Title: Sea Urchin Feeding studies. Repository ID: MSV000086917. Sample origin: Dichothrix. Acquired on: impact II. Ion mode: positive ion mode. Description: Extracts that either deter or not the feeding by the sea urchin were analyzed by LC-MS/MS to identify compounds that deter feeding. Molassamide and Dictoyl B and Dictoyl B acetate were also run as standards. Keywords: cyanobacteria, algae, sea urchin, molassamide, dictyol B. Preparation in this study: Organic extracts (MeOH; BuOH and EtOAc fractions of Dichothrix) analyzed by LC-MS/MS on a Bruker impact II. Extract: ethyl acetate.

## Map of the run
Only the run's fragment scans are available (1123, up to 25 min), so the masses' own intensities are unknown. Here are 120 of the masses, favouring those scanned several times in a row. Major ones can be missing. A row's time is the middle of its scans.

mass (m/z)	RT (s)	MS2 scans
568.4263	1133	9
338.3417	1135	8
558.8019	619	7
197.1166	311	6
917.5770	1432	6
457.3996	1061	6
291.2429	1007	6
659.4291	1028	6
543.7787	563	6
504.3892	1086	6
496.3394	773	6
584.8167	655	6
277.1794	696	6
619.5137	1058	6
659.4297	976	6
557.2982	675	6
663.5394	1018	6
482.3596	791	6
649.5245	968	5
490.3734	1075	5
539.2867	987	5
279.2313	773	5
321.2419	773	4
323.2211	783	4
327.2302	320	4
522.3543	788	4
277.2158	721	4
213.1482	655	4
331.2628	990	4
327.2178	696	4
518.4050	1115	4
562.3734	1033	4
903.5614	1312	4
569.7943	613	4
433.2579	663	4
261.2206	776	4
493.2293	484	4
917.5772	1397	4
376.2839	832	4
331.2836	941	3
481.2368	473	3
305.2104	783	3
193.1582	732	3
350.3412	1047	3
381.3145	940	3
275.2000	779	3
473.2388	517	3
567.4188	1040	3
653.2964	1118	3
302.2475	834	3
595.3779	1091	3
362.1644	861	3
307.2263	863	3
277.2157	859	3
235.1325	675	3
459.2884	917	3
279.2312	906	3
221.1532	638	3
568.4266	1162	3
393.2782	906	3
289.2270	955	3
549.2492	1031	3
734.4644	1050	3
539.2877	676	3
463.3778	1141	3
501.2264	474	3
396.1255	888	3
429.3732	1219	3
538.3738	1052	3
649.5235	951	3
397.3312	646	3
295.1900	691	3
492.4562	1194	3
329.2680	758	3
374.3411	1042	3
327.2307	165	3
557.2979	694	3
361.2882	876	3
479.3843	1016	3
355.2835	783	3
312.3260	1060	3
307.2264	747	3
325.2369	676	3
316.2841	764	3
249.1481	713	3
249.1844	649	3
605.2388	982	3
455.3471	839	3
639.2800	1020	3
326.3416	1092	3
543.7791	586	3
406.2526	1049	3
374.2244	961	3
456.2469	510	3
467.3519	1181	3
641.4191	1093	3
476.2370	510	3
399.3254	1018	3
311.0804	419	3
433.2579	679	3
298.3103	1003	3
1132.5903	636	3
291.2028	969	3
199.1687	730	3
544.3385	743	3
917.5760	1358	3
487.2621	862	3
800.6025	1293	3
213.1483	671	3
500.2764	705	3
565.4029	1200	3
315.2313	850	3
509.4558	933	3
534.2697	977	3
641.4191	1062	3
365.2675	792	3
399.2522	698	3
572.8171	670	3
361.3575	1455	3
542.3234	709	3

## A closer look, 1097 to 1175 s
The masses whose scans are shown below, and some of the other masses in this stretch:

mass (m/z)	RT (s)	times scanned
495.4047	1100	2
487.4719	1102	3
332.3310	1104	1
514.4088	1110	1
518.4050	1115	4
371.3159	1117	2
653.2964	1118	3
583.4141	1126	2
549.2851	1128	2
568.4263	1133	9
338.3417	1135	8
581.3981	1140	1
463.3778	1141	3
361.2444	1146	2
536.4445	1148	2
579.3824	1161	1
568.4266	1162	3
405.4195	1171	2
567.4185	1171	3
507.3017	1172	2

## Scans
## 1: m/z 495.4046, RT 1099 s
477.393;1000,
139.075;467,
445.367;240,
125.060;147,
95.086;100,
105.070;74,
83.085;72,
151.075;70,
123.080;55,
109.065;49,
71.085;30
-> Likely formula C30H54O5 ([M+H]+, ion C30H55O5+).
Annotated peaks: m/z 83.085 C6H11+; m/z 95.086 C7H11+; m/z 105.070 C8H9+; m/z 109.065 C7H9O+; m/z 123.080 C8H11O+; m/z 125.060 C7H9O2+; m/z 139.075 C8H11O2+; m/z 151.075 C9H11O2+; m/z 445.367 C29H49O3+; m/z 477.393 C30H53O4+ (H2O lost)

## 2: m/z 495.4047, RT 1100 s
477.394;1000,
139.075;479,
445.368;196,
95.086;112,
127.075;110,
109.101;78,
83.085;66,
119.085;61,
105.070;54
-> Likely formula C30H54O5 ([M+H]+, ion C30H55O5+).
Annotated peaks: m/z 83.085 C6H11+; m/z 95.086 C7H11+; m/z 105.070 C8H9+; m/z 109.101 C8H13+; m/z 119.085 C9H11+; m/z 127.075 C7H11O2+; m/z 139.075 C8H11O2+; m/z 445.368 C29H49O3+; m/z 477.394 C30H53O4+ (H2O lost)

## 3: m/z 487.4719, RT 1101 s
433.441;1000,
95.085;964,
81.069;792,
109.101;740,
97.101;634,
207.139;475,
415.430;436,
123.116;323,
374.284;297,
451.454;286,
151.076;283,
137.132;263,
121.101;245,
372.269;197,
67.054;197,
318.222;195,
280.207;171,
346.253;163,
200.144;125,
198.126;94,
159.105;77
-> Tentative composition C30H63O4+.
Annotated peaks: m/z 67.054 C5H7+; m/z 81.069 C6H9+; m/z 95.085 C7H11+; m/z 97.101 C7H13+; m/z 109.101 C8H13+; m/z 121.101 C9H13+; m/z 123.116 C9H15+; m/z 137.132 C10H17+; m/z 415.430 C30H55+; m/z 433.441 C30H57O+ (3 H2O lost)

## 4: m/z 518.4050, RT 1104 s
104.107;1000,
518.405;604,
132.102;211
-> Tentative composition C28H56NO7+.
Structure candidates for C28H55NO7 [M+H]+, most likely first: LDGCC 18:0, CCCCCCCCCCCCCCCCCC(=O)OCC(O)COC(OCC[N+](C)(C)C)C(=O)[O-]: 0.33; not listed: 0.67
Annotated peaks: m/z 104.107 C5H14NO+; m/z 132.102 C6H14NO2+; m/z 518.405 C28H56NO7+ precursor

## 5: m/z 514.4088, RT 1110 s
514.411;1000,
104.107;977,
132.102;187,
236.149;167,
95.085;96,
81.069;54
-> Tentative composition C29H56NO6+.
Annotated peaks: m/z 81.069 C6H9+; m/z 95.085 C7H11+; m/z 104.107 C5H14NO+; m/z 132.102 C6H14NO2+; m/z 236.149 C10H22NO5+; m/z 514.411 C29H56NO6+ precursor

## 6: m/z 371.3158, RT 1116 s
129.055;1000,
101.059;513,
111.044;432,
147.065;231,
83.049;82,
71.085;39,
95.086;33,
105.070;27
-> Di(2-ethylhexyl) adipate, C22H42O4, [M+H]+, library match (level 2). SMILES CCCCC(CC)COC(=O)CCCCC(=O)OCC(CC)CCCC. Belongs to Lipids and lipid-like molecules / Fatty Acyls.
Annotated peaks: m/z 71.085 C5H11+; m/z 83.049 C5H7O+; m/z 101.059 C5H9O2+; m/z 111.044 C6H7O2+; m/z 129.055 C6H9O3+; m/z 147.065 C6H11O4+

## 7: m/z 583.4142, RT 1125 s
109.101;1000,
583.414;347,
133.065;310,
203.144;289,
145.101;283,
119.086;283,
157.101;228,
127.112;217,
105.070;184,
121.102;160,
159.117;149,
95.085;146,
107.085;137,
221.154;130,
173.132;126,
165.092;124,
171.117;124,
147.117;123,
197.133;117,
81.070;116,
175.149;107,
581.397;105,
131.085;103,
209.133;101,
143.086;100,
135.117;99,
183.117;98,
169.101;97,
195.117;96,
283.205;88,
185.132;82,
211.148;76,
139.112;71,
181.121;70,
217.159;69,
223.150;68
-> Likely formula C40H54O3 ([M+H]+, ion C40H55O3+). Likely class: Prenol lipids.
Structure candidates for C40H54O3 [M+H]+, most likely first: CC(C#CC1=C(C)CC(O)CC1(C)C)=CC=CC(C)=CC=CC=C(C)C=CC=C(C)C=CC(=O)C1(C)CC(O)CC1(C)C (in silico): 0.10; CC(C=CC=C(C)C=CC1=C(C)C(=O)CCC1(C)C)=CC=CC=C(C)C=CC=C(C)C=CC1C(C)C(=O)C(O)CC1(C)C: 0.06; not listed: 0.84
Annotated peaks: m/z 81.070 C6H9+; m/z 95.085 C7H11+; m/z 105.070 C8H9+; m/z 107.085 C8H11+; m/z 109.101 C8H13+; m/z 119.086 C9H11+; m/z 121.102 C9H13+; m/z 127.112 C8H15O+; m/z 131.085 C10H11+; m/z 133.065 C9H9O+; m/z 135.117 C10H15+; m/z 139.112 C9H15O+; m/z 143.086 C11H11+; m/z 145.101 C11H13+; m/z 147.117 C11H15+; m/z 157.101 C12H13+; m/z 159.117 C12H15+; m/z 169.101 C13H13+; m/z 171.117 C13H15+; m/z 173.132 C13H17+; m/z 181.121 C11H17O2+; m/z 183.117 C14H15+; m/z 185.132 C14H17+; m/z 195.117 C15H15+; m/z 211.148 C16H19+; m/z 221.154 C14H21O2+; m/z 283.205 C20H27O+; m/z 583.414 C40H55O3+ precursor

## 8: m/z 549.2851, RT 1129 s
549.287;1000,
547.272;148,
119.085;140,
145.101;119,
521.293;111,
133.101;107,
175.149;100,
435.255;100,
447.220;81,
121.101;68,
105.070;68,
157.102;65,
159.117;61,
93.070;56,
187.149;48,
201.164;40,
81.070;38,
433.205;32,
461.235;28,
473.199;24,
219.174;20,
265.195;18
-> Low-mass fragments fit 145.101 C11H13+, 133.101 C10H13+, 121.101 C9H13+, 119.085 C9H11+, 105.070 C8H9+, 93.070 C7H9+, 81.070 C6H9+.

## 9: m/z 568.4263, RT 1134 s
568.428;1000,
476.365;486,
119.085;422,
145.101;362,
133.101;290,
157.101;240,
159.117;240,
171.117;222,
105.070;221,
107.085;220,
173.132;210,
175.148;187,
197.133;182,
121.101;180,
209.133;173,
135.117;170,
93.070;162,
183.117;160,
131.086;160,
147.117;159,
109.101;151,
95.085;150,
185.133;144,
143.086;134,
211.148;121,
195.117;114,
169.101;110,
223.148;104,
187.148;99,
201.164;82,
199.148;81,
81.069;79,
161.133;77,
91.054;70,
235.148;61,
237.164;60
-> Ranked ion formulas (unconfirmed): C36H59NO2P+, score 0.14. Low-mass fragments fit 173.132 C13H17+, 169.101 C13H13+, 161.133 C12H17+, 159.117 C12H15+, 157.101 C12H13+, 147.117 C11H15+, 145.101 C11H13+, 143.086 C11H11+, 135.117 C10H15+, 133.101 C10H13+, 131.086 C10H11+, 121.101 C9H13+, 119.085 C9H11+, 109.101 C8H13+, 107.085 C8H11+, 105.070 C8H9+, 95.085 C7H11+, 93.070 C7H9+, 91.054 C7H7+, 81.069 C6H9+.

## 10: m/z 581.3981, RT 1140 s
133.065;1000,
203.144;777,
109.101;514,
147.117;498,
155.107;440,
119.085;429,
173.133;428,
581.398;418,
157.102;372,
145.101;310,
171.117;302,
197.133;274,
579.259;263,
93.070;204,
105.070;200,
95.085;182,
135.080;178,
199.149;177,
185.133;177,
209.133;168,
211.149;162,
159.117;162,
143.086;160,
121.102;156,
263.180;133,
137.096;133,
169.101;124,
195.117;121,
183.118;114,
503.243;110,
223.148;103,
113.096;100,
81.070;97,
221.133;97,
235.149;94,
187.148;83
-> Likely formula C40H52O3 ([M+H]+, ion C40H53O3+). Likely class: Prenol lipids.
Structure candidates for C40H52O3 [M+H]+, most likely first: Phoenicoxanthin, CC(C=CC=C(C)C=CC1=C(C)C(=O)CCC1(C)C)=CC=CC=C(C)C=CC=C(C)C=CC1=C(C)C(=O)C(O)CC1(C)C: 0.15; not listed: 0.85
Annotated peaks: m/z 81.070 C6H9+; m/z 93.070 C7H9+; m/z 95.085 C7H11+; m/z 105.070 C8H9+; m/z 109.101 C8H13+; m/z 113.096 C7H13O+; m/z 119.085 C9H11+; m/z 121.102 C9H13+; m/z 133.065 C9H9O+; m/z 135.080 C9H11O+; m/z 137.096 C9H13O+; m/z 143.086 C11H11+; m/z 145.101 C11H13+; m/z 147.117 C11H15+; m/z 155.107 C9H15O2+; m/z 157.102 C12H13+; m/z 159.117 C12H15+; m/z 169.101 C13H13+; m/z 171.117 C13H15+; m/z 173.133 C13H17+; m/z 187.148 C14H19+; m/z 195.117 C15H15+; m/z 197.133 C15H17+; m/z 209.133 C16H17+; m/z 223.148 C17H19+; m/z 581.398 C40H53O3+ precursor

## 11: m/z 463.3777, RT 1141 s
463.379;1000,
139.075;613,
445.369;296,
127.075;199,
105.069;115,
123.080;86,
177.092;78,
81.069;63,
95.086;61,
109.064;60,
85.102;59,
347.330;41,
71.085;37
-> Likely formula C29H50O4 ([M+H]+, ion C29H51O4+).
Structure candidates for C29H50O4 [M+H]+, most likely first: Alpha-Tocospiro A, CC(=O)C1(O)C(C)=C(C)C(=O)C12CCC(C)(CCCC(C)CCCC(C)CCCC(C)C)O2: 0.15; CC(=O)C12OC(C)(CCCC(C)CCCC(C)CCCC(C)C)CCC1(O)C(=O)C(C)=C2C: 0.09; CC1=C(CCC(C)(O)CCCC(C)CCCC(C)CCCC(C)C)C(=O)C2(C)OC2(C)C1=O: 0.05; CC1=C(C)C(=O)C2(C)OC(C)(CCCC(C)CCCC(C)CCCC(C)C)CCC2(O)C1=O: 0.04; CC1=C(C)C(=O)C2(CCC(C)(O)CCCC(C)CCCC(C)CCCC(C)C)OC2(C)C1=O: 0.04; not listed: 0.63
Annotated peaks: m/z 71.085 C5H11+; m/z 81.069 C6H9+; m/z 85.102 C6H13+; m/z 95.086 C7H11+; m/z 105.069 C8H9+; m/z 109.064 C7H9O+; m/z 123.080 C8H11O+; m/z 127.075 C7H11O2+; m/z 139.075 C8H11O2+; m/z 347.330 C24H43O+ (C5H8O3 lost); m/z 463.379 C29H51O4+ precursor

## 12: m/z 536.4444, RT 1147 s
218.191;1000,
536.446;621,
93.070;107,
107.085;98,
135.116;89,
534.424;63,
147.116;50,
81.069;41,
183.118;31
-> Low-mass fragments fit 135.116 C10H15+, 107.085 C8H11+, 93.070 C7H9+.

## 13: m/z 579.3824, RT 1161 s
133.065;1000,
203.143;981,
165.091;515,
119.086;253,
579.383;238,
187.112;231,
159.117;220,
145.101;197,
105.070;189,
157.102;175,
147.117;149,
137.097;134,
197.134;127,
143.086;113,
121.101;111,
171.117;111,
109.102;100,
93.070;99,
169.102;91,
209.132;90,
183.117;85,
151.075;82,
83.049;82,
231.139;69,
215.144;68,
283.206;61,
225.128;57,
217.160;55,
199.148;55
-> Low-mass fragments fit 171.117 C13H15+, 165.091 C10H13O2+, 151.075 C9H11O2+, 147.117 C11H15+, 121.101 C9H13+, 119.086 C9H11+, 109.102 C8H13+, 105.070 C8H9+, 93.070 C7H9+, 83.049 C5H7O+.

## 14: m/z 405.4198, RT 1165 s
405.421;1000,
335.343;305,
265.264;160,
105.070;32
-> [M]+ of C27H53N2; a weak lead is 1-decyl-2-nonyl-3-pentylimidazol-3-ium, CCCCCCCCCCn1cc[n+](CCCCC)c1CCCCCCCCC or something close to it. Likely class: Azoles.
Structure candidates for C27H53N2 [M]+, most likely first: 1-decyl-2-nonyl-3-pentylimidazol-3-ium, CCCCCCCCCCn1cc[n+](CCCCC)c1CCCCCCCCC: 0.33; 1-octyl-3-pentyl-2-undecylimidazol-3-ium, CCCCCCCCCCCc1n(CCCCCCCC)cc[n+]1CCCCC: 0.04; not listed: 0.63
Annotated peaks: m/z 105.070 C8H9+; m/z 335.343 C22H43N2+ (C5H10 lost); m/z 405.421 C27H53N2+ precursor

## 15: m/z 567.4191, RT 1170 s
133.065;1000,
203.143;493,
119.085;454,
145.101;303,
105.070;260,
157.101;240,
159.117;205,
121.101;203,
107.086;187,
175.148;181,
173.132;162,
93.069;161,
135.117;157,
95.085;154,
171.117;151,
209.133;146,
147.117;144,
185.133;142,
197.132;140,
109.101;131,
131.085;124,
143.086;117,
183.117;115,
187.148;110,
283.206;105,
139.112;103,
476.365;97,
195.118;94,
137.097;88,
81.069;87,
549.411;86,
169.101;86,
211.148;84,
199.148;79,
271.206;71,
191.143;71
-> Likely formula C40H54O2 ([M+H]+, ion C40H55O2+). Likely class: Prenol lipids.
Structure candidates for C40H54O2 [M+H]+, most likely first: 3'-Hydroxyechinenone, CC(C=CC=C(C)C=CC1=C(C)CC(O)CC1(C)C)=CC=CC=C(C)C=CC=C(C)C=CC1=C(C)C(=O)CCC1(C)C: 0.17; 4'-hydroxyechinenone, CC(C=CC=C(C)C=CC1=C(C)C(=O)CCC1(C)C)=CC=CC=C(C)C=CC=C(C)C=CC1=C(C)C(O)CCC1(C)C: 0.10; CC(C=CC=C(C)C=CC1=C(C)C(=O)CCC1(C)C)=CC=CC=C(C)C=CC=C(C)C=CC1=C(C)CCC(O)C1(C)C: 0.04; not listed: 0.69
Annotated peaks: m/z 81.069 C6H9+; m/z 93.069 C7H9+; m/z 95.085 C7H11+; m/z 105.070 C8H9+; m/z 107.086 C8H11+; m/z 109.101 C8H13+; m/z 119.085 C9H11+; m/z 121.101 C9H13+; m/z 131.085 C10H11+; m/z 133.065 C9H9O+; m/z 135.117 C10H15+; m/z 137.097 C9H13O+; m/z 139.112 C9H15O+; m/z 143.086 C11H11+; m/z 145.101 C11H13+; m/z 147.117 C11H15+; m/z 157.101 C12H13+; m/z 159.117 C12H15+; m/z 169.101 C13H13+; m/z 171.117 C13H15+; m/z 173.132 C13H17+; m/z 175.148 C13H19+; m/z 183.117 C14H15+; m/z 185.133 C14H17+; m/z 187.148 C14H19+; m/z 191.143 C13H19O+; m/z 197.132 C15H17+; m/z 199.148 C15H19+; m/z 203.143 C14H19O+; m/z 211.148 C16H19+

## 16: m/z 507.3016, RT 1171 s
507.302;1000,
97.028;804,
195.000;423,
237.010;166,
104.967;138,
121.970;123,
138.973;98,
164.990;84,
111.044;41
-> Low-mass fragments fit 111.044 C6H7O2+, 97.028 C5H5O2+.

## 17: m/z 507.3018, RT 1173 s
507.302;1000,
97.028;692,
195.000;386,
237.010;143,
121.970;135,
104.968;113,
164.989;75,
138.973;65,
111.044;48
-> Low-mass fragments fit 111.044 C6H7O2+, 97.028 C5H5O2+.

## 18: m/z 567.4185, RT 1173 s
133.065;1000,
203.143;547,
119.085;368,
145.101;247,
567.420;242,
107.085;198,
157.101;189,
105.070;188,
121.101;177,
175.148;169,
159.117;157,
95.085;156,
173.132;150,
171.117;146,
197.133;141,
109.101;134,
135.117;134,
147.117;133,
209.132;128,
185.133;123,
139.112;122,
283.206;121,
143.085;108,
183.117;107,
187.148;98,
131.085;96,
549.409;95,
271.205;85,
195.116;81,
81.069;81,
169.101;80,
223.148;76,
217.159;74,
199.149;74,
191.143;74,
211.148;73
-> Likely formula C40H54O2 ([M+H]+, ion C40H55O2+). Likely class: Prenol lipids.
Structure candidates for C40H54O2 [M+H]+, most likely first: 3'-Hydroxyechinenone, CC(C=CC=C(C)C=CC1=C(C)CC(O)CC1(C)C)=CC=CC=C(C)C=CC=C(C)C=CC1=C(C)C(=O)CCC1(C)C: 0.17; 4'-hydroxyechinenone, CC(C=CC=C(C)C=CC1=C(C)C(=O)CCC1(C)C)=CC=CC=C(C)C=CC=C(C)C=CC1=C(C)C(O)CCC1(C)C: 0.10; CC(C=CC=C(C)C=CC1=C(C)C(=O)CCC1(C)C)=CC=CC=C(C)C=CC=C(C)C=CC1=C(C)CCC(O)C1(C)C: 0.04; not listed: 0.69
Annotated peaks: m/z 81.069 C6H9+; m/z 95.085 C7H11+; m/z 105.070 C8H9+; m/z 107.085 C8H11+; m/z 109.101 C8H13+; m/z 119.085 C9H11+; m/z 121.101 C9H13+; m/z 131.085 C10H11+; m/z 133.065 C9H9O+; m/z 135.117 C10H15+; m/z 139.112 C9H15O+; m/z 143.085 C11H11+; m/z 145.101 C11H13+; m/z 147.117 C11H15+; m/z 157.101 C12H13+; m/z 159.117 C12H15+; m/z 169.101 C13H13+; m/z 171.117 C13H15+; m/z 173.132 C13H17+; m/z 175.148 C13H19+; m/z 183.117 C14H15+; m/z 185.133 C14H17+; m/z 187.148 C14H19+; m/z 191.143 C13H19O+; m/z 195.116 C15H15+; m/z 197.133 C15H17+; m/z 203.143 C14H19O+; m/z 209.132 C16H17+; m/z 211.148 C16H19+; m/z 217.159 C15H21O+; m/z 223.148 C17H19+; m/z 271.205 C19H27O+; m/z 549.409 C40H53O+ (H2O lost); m/z 567.420 C40H55O2+ precursor

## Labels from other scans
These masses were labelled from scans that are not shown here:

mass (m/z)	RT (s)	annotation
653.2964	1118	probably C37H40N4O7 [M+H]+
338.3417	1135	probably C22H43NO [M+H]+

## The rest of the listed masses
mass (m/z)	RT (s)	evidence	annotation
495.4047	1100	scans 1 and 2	probably C30H54O5 [M+H]+
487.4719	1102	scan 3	tentatively C30H63O4+
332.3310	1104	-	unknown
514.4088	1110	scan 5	tentatively C29H56NO6+
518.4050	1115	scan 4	tentatively C28H56NO7+
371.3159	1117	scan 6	putatively Di(2-ethylhexyl) adipate, C22H42O4 [M+H]+, usually a lab contaminant
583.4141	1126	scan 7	probably C40H54O3 [M+H]+
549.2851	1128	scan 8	unknown
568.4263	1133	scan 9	unknown
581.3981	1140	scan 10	probably C40H52O3 [M+H]+
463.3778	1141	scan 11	probably C29H50O4 [M+H]+
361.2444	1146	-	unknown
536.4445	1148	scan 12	unknown
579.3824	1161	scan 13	unknown
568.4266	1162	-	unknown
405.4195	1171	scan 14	tentatively 1-decyl-2-nonyl-3-pentylimidazol-3-ium or an isomer, C27H53N2 [M]+
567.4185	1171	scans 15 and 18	probably C40H54O2 [M+H]+
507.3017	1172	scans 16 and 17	unknown